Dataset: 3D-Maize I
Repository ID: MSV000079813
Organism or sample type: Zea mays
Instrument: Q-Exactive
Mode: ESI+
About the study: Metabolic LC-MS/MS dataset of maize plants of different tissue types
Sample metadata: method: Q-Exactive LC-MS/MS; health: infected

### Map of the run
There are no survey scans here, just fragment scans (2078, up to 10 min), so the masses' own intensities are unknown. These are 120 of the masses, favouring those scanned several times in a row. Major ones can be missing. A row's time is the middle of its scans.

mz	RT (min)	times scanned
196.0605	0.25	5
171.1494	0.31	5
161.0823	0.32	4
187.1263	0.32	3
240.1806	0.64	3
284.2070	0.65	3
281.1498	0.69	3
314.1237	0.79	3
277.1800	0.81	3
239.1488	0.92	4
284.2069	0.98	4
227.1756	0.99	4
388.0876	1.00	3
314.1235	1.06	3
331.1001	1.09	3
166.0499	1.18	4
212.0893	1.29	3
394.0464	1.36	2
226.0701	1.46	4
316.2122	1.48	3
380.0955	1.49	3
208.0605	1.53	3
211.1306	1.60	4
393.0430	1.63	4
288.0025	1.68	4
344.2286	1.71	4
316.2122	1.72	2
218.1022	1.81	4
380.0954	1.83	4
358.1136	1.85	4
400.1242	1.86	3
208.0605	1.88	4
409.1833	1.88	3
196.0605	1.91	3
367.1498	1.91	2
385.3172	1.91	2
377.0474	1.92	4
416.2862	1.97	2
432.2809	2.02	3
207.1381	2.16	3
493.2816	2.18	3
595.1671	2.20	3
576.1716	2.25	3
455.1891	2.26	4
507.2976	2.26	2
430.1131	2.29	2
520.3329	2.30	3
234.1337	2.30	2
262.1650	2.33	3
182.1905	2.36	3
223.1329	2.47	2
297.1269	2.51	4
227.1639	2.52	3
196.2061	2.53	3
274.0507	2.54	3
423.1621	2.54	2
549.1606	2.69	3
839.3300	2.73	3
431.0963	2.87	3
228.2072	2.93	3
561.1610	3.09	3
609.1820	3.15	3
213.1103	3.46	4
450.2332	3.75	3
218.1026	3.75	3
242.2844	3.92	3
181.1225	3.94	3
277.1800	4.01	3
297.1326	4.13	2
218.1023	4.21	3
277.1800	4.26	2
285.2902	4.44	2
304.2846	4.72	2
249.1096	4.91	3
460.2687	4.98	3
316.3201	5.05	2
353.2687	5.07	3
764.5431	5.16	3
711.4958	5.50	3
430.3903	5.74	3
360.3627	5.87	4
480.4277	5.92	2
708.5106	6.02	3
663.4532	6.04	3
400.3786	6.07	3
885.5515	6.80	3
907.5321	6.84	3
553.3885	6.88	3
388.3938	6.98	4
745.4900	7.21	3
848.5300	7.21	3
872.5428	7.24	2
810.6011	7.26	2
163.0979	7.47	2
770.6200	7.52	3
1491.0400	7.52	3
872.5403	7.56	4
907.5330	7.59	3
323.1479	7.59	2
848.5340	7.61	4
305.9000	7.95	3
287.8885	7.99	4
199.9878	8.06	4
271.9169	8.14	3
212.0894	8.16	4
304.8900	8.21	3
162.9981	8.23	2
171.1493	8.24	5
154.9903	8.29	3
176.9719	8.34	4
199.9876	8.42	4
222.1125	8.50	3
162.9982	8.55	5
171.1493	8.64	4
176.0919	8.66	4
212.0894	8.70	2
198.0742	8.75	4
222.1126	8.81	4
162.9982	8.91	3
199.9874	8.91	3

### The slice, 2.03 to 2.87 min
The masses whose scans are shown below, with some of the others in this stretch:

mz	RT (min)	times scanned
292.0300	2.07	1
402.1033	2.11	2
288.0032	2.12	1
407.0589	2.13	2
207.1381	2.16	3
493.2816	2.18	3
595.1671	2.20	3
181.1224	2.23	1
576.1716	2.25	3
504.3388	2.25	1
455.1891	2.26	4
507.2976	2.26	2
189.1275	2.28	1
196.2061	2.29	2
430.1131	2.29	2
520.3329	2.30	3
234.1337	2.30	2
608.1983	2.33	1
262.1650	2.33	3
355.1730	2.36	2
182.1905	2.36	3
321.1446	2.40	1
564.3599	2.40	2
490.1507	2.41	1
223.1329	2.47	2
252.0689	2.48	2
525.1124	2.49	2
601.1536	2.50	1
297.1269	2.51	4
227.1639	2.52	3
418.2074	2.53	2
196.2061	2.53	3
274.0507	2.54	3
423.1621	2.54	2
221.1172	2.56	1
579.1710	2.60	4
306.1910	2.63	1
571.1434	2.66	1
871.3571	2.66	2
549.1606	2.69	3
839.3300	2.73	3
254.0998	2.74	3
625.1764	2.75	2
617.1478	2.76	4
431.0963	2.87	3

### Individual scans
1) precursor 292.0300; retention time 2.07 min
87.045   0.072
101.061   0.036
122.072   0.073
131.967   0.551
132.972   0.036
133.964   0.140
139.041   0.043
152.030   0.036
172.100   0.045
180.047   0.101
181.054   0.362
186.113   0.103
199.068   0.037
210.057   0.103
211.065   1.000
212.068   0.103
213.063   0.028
Low-mass fragments fit 87.045 C4H7O2+. Formula: undetermined. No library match.

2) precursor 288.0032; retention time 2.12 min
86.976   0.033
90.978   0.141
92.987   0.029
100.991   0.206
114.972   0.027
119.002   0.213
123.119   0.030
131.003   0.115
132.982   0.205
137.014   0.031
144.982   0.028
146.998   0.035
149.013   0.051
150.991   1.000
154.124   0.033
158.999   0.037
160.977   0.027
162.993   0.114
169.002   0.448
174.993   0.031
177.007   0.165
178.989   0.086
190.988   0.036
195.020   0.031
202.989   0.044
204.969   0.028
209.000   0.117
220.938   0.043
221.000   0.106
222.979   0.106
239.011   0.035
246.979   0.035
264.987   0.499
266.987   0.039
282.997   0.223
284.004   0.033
Likely calcium adduct ion: CaC9H9N2O5Na+. (p = 0.73)

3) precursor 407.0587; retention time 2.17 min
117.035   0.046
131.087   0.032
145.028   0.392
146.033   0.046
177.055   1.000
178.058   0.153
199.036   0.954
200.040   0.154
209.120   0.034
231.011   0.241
Ion C16H16NaO11+, likely [M+Na]+ of C16H16O11; structure open. (p = 0.99).
Assigned peaks:
- 231.011 C6H8NaO8+
- 199.036 C10H8NaO3+
- 177.055 C10H9O3+
- 145.028 C9H5O2+
Chance of each structure for C16H16O11 [M+Na]+:
- 2-Feruloylhydroxycitric acid, COc1cc(C=CC(=O)OC(C(=O)O)C(O)(CC(=O)O)C(=O)O)ccc1O, p=0.45
- something else, p=0.55

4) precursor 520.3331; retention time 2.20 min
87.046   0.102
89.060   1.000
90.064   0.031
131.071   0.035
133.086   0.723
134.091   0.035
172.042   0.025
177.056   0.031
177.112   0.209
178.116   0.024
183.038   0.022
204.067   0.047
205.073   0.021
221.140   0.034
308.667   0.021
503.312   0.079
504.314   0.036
Putatively undecaethylene glycol (C22H46O12, [M+NH4]+): C(COCCOCCOCCOCCOCCOCCOCCO)OCCOCCOCCO. Compound class: Organooxygen compounds.
Assigned peaks:
- 177.112 C8H17O4+ (*CCOCCOCCOCCO)
- 133.086 C6H13O3+ (*CCOCCOCCO)
- 131.071 C6H11O3+
- 89.060 C4H9O2+ (*CCOCCO)

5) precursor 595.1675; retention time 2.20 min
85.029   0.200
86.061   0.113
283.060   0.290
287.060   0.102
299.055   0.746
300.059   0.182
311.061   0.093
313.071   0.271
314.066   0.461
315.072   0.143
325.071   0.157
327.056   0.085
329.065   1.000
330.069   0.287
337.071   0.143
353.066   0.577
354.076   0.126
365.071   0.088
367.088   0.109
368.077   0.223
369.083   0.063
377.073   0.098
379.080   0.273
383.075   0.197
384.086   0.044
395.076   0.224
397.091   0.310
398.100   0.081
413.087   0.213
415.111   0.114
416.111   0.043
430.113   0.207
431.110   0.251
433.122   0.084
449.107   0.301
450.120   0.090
The ion is C27H31O15+. (p = 0.99). Likely class: Flavonoids.
Assigned peaks:
- 449.107 C21H21O11+
- 430.113 C18H22O12+•
- 415.111 C14H23O14+
- 413.087 C21H17O9+
- 397.091 C21H17O8+
- 377.073 C14H17O12+
- 367.088 C13H19O12+
- 365.071 C13H17O12+
- 354.076 C19H14O7+•
- 353.066 C19H13O7+
- 337.071 C19H13O6+
- 329.065 C17H13O7+
- 327.056 C10H15O12+
- 325.071 C18H13O6+
- 313.071 C17H13O6+
- 311.061 C10H15O11+
- 299.055 C16H11O6+
- 287.060 C8H15O11+
- 283.060 C16H11O5+
- 85.029 C4H5O2+

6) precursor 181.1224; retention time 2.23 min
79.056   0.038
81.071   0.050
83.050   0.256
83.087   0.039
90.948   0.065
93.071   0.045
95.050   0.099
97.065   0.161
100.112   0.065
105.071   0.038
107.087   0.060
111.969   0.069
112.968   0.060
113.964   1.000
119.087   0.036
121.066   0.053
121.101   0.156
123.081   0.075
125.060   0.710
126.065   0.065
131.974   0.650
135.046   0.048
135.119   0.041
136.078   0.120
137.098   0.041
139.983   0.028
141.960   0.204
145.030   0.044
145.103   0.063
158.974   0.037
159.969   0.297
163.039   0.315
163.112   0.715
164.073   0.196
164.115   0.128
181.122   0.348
The ion is C11H17O2+. This scan alone may not settle the call. Some main peaks are unassigned, so the spectrum may be mixed.

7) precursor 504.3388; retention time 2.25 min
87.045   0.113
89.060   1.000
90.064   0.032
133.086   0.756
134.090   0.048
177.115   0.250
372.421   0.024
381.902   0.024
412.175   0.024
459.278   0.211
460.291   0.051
The ion is C22H50NO11+. (p = 0.97). Likely class: Organooxygen compounds.
Assigned peaks:
- 177.115 C11H15NO+•
- 133.086 C6H13O3+
- 89.060 C4H9O2+

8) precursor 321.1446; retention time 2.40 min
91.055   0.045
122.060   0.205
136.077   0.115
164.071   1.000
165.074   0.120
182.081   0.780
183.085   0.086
The ion is C16H21N2O5+. (p = 0.98).
Assigned peaks:
- 182.081 C9H12NO3+
- 164.071 C9H10NO2+
- 122.060 C7H8NO+
- 91.055 C7H7+

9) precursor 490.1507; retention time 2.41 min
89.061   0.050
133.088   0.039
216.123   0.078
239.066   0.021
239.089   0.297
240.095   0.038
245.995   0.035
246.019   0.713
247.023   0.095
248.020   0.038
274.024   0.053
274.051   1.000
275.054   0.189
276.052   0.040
Formula: undetermined. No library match.

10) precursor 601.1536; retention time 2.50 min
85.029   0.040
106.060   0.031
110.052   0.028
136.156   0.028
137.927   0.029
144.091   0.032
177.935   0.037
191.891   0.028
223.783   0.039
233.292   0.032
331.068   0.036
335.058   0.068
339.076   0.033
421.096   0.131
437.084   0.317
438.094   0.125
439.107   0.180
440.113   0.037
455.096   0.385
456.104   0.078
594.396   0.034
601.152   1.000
[M+Na]+ of C27H30O14: Vitexin-2''-O-rhamnoside, CC1OC(OC2C(c3c(O)cc(O)c4c(=O)cc(-c5ccc(O)cc5)oc34)OC(CO)C(O)C2O)C(O)C(O)C1O, or an isomer much like it. (p = 0.94). Likely class: Flavonoids.
Assigned peaks:
- 601.152 precursor
- 455.096 C21H20NaO10+
- 438.094 C21H19NaO9+•
- 437.084 C21H18NaO9+
- 421.096 C14H22NaO13+
- 339.076 C8H19O14+
- 335.058 C19H11O6+
- 331.068 C13H15O10+
- 85.029 C4H5O2+
Chance of each structure for C27H30O14 [M+Na]+:
- Vitexin-2''-O-rhamnoside, CC1OC(OC2C(c3c(O)cc(O)c4c(=O)cc(-c5ccc(O)cc5)oc34)OC(CO)C(O)C2O)C(O)C(O)C1O, p=0.31
- isovitexin 2''-O-rhamnoside, CC1OC(OC2C(c3c(O)cc4oc(-c5ccc(O)cc5)cc(=O)c4c3O)OC(CO)C(O)C2O)C(O)C(O)C1O, p=0.07
- CC1OC(OC2C(O)C(CO)OC(c3c(O)cc4oc(-c5ccc(O)cc5)cc(=O)c4c3O)C2O)C(O)C(O)C1O, p=0.03
- something else, p=0.59

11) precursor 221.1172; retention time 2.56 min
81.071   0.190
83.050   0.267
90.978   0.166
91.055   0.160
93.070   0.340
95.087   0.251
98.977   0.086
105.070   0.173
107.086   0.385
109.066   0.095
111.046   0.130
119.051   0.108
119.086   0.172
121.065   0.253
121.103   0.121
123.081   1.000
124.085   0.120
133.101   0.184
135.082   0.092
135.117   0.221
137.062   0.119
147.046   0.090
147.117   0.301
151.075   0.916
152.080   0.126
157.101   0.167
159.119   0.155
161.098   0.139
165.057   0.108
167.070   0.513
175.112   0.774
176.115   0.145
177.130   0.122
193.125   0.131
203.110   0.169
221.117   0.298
The ion is C13H17O3+. (p = 1.00).
Assigned peaks:
- 221.117 precursor
- 175.112 C12H15O+ (loss of CH2O2)
- 167.070 C9H11O3+ (loss of C4H6)
- 157.101 C12H13+ (loss of CH2O2 + H2O)
- 151.075 C9H11O2+ (loss of C4H6O)
- 147.117 C11H15+ (loss of C2H2O3)
- 135.117 C10H15+ (loss of C3H2O3)
- 133.101 C10H13+ (loss of C3H4O3)
- 123.081 C8H11O+ (loss of C5H6O2)
- 121.065 C8H9O+
- 119.086 C9H11+
- 107.086 C8H11+
- 105.070 C8H9+
- 93.070 C7H9+
- 91.055 C7H7+
- 83.050 C5H7O+
- 81.071 C6H9+

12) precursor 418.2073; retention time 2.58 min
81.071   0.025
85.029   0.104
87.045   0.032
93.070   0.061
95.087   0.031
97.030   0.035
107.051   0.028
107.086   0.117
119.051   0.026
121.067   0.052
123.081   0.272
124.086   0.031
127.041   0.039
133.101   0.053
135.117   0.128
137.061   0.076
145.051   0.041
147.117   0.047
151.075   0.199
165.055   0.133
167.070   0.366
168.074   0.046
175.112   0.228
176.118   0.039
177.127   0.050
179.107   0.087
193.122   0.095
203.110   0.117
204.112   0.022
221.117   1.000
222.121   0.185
Ion C19H32NO9+, likely [M+NH4]+ of C19H28O9; structure open. (p = 0.98).
Assigned peaks:
- 221.117 C13H17O3+
- 193.122 C12H17O2+
- 179.107 C11H15O2+
- 177.127 C12H17O+
- 175.112 C12H15O+
- 167.070 C9H11O3+
- 165.055 C9H9O3+
- 151.075 C9H11O2+
- 147.117 C11H15+
- 135.117 C10H15+
- 133.101 C10H13+
- 123.081 C8H11O+
- 107.086 C8H11+
- 93.070 C7H9+
- 85.029 C4H5O2+

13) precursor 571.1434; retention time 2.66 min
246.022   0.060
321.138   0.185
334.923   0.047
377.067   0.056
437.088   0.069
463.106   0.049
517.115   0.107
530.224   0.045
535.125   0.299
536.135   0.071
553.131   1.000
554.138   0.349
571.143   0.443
Ion C26H28NaO13+, likely [M+Na]+ of C26H28O13; structure open. (p = 0.93). Likely class: Flavonoids. This ion alone may not settle the call.
Assigned peaks:
- 571.143 precursor
- 553.131 C26H26NaO12+ (loss of H2O)
- 463.106 C25H19O9+
- 437.088 C23H17O9+

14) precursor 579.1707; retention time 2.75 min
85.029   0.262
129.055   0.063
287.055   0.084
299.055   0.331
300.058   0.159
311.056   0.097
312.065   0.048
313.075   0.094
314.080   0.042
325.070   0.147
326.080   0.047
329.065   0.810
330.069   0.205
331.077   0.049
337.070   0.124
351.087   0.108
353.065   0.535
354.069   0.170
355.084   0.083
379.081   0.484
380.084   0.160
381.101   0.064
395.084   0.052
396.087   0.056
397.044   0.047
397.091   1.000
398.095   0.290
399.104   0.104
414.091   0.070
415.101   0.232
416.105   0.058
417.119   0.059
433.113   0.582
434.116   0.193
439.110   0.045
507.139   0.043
[M+H]+ of C27H30O14; a weak lead is CC1OC(OC2C(c3c(O)cc4oc(-c5ccc(O)c(O)c5)cc(=O)c4c3O)OC(C)C(O)C2O)C(O)C(O)C1O or something close to it. (p = 0.51). Likely class: Flavonoids.
Assigned peaks:
- 439.110 C16H23O14+
- 433.113 C21H21O10+
- 417.119 C21H21O9+
- 415.101 C21H19O9+
- 397.091 C21H17O8+
- 395.084 C14H19O13+
- 353.065 C19H13O7+
- 351.087 C20H15O6+
- 337.070 C19H13O6+
- 329.065 C17H13O7+
- 311.056 C17H11O6+
- 299.055 C16H11O6+
- 287.055 C15H11O6+
- 129.055 C6H9O3+
- 85.029 C4H5O2+
Chance of each structure for C27H30O14 [M+H]+:
- CC1OC(OC2C(c3c(O)cc4oc(-c5ccc(O)c(O)c5)cc(=O)c4c3O)OC(C)C(O)C2O)C(O)C(O)C1O, p=0.10
- something else, p=0.90

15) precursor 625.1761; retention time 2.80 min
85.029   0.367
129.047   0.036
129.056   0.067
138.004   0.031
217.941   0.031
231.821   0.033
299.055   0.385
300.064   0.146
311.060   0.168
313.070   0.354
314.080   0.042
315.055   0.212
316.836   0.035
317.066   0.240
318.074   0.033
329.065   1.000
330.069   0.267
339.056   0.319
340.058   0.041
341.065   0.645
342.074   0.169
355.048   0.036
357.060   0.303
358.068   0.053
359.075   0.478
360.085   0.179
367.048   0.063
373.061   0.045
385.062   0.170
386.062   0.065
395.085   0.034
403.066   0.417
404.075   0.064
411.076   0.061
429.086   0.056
The ion is C28H33O16+. (p = 1.00). Likely class: Flavonoids.
Assigned peaks:
- 403.066 C19H15O10+
- 385.062 C12H17O14+
- 373.061 C11H17O14+
- 360.085 C18H16O8+•
- 357.060 C18H13O8+
- 342.074 C18H14O7+•
- 341.065 C18H13O7+
- 339.056 C11H15O12+
- 329.065 C17H13O7+
- 317.066 C16H13O7+
- 311.060 C10H15O11+
- 300.064 C16H12O6+•
- 299.055 C16H11O6+
- 129.056 C6H9O3+
- 85.029 C4H5O2+

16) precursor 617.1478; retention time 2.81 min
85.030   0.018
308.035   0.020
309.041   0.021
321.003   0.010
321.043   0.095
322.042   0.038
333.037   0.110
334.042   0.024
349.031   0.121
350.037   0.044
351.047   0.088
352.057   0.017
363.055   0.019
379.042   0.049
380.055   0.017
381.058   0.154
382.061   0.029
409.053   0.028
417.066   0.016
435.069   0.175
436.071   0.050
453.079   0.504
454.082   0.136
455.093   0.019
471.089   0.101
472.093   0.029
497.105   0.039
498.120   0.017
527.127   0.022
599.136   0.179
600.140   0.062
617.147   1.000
Likely 2''-O-rhamnosylisoorietin, CC1OC(OC2C(c3c(O)cc4oc(-c5ccc(O)c(O)c5)cc(=O)c4c3O)OC(CO)C(O)C2O)C(O)C(O)C1O or a close isomer (C27H30O15, [M+Na]+). (p = 0.85).
Assigned peaks:
- 617.147 precursor
- 599.136 C27H28NaO14+ (loss of H2O)
- 497.105 C23H22NaO11+
- 471.089 C21H20NaO11+
- 453.079 C21H18NaO10+
- 435.069 C21H16NaO9+
- 409.053 C19H14NaO9+
- 381.058 C18H14NaO8+
- 379.042 C18H12NaO8+
- 351.047 C17H12NaO7+
- 349.031 C17H10NaO7+
- 333.037 C17H10NaO6+
- 321.043 C9H14NaO11+
- 309.041 C17H9O6+
Chance of each structure for C27H30O15 [M+Na]+:
- 2''-O-rhamnosylisoorietin, CC1OC(OC2C(c3c(O)cc4oc(-c5ccc(O)c(O)c5)cc(=O)c4c3O)OC(CO)C(O)C2O)C(O)C(O)C1O, p=0.33
- Orientin 2''-O-rhamnoside, CC1OC(OC2C(c3c(O)cc(O)c4c(=O)cc(-c5ccc(O)c(O)c5)oc34)OC(CO)C(O)C2O)C(O)C(O)C1O, p=0.04
- something else, p=0.63

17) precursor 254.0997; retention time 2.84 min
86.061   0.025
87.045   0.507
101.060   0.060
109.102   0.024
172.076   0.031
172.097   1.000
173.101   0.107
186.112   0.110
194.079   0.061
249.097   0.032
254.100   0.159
Tentatively 2-[acetyl(2-acetyloxyethyl)amino]ethyl acetate, CC(=O)OCCN(CCOC(C)=O)C(C)=O (C10H17NO5, [M+Na]+). (p = 0.65). Likely class: Carboxylic acids and derivatives.
Assigned peaks:
- 254.100 precursor
- 194.079 C8H13NNaO3+ (loss of C2H4O2)
- 186.112 C9H16NO3+ (loss of CHNaO2)
- 172.097 C8H14NO3+ (loss of C2H3NaO2)
- 101.060 C5H9O2+
- 87.045 C4H7O2+
Chance of each structure for C10H17NO5 [M+Na]+:
- 2-[acetyl(2-acetyloxyethyl)amino]ethyl acetate, CC(=O)OCCN(CCOC(C)=O)C(C)=O, p=0.65
- something else, p=0.35

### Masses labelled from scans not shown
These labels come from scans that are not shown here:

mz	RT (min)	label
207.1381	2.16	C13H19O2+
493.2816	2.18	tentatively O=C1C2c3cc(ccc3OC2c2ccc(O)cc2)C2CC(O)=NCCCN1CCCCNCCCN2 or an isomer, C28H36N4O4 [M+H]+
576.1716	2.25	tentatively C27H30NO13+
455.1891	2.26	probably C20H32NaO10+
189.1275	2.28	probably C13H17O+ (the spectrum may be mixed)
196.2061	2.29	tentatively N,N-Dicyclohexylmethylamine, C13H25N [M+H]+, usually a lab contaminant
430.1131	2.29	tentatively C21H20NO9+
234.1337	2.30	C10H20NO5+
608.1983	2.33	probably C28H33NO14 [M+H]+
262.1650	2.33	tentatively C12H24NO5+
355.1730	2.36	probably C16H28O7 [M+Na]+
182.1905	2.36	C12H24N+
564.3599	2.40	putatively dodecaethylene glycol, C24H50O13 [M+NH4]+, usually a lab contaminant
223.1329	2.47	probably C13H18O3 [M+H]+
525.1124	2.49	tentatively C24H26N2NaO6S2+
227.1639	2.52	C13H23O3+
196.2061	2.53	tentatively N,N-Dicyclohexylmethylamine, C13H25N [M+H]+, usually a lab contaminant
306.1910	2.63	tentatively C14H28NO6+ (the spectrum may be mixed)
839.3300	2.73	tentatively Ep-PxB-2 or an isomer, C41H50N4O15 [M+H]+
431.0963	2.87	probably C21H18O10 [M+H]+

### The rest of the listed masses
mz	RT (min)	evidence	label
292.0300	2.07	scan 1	no label
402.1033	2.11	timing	probably [M+NH4]+ of the molecule that gives 407.0589 (C16H16O11)
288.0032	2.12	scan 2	probably a calcium adduct ion
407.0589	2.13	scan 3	probably C16H16O11 [M+Na]+
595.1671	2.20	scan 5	C27H31O15+
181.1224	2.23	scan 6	probably C11H17O2+ (the spectrum may be mixed)
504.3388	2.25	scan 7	C22H50NO11+
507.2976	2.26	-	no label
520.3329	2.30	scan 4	putatively undecaethylene glycol, C22H46O12 [M+NH4]+, usually a lab contaminant
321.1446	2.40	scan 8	C16H21N2O5+
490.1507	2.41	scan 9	no label
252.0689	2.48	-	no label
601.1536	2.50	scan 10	Vitexin-2''-O-rhamnoside or an isomer, C27H30O14 [M+Na]+
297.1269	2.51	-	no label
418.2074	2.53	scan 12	probably C19H28O9 [M+NH4]+
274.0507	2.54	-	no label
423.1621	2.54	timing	probably [M+Na]+ of the molecule that gives 418.2074 (C19H28O9)
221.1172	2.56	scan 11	C13H17O3+
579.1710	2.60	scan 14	tentatively CC1OC(OC2C(c3c(O)cc4oc(-c5ccc(O)c(O)c5)cc(=O)c4c3O)OC(C)C(O)C2O)C(O)C(O)C1O or an isomer, C27H30O14 [M+H]+
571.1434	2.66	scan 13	probably C26H28O13 [M+Na]+
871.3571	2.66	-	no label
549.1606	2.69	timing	probably [M+H]+ of the molecule that gives 571.1434 (C26H28O13)
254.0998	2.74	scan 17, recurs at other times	tentatively 2-[acetyl(2-acetyloxyethyl)amino]ethyl acetate, C10H17NO5 [M+Na]+, usually a lab contaminant (perhaps background, or a peak's tail)
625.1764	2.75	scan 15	C28H33O16+
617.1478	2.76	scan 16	likely 2''-O-rhamnosylisoorietin or an isomer, C27H30O15 [M+Na]+

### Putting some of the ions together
- At 2.13 min, 2 masses probably come from one molecule, C16H16O11: 407.0589 [M+Na]+ and 402.1033 [M+NH4]+.
- At 2.53 min, 2 masses probably come from one molecule, C19H28O9: 418.2074 [M+NH4]+ and 423.1621 [M+Na]+.
- At 2.66 min, 2 masses probably come from one molecule, C26H28O13: 571.1434 [M+Na]+ and 549.1606 [M+H]+.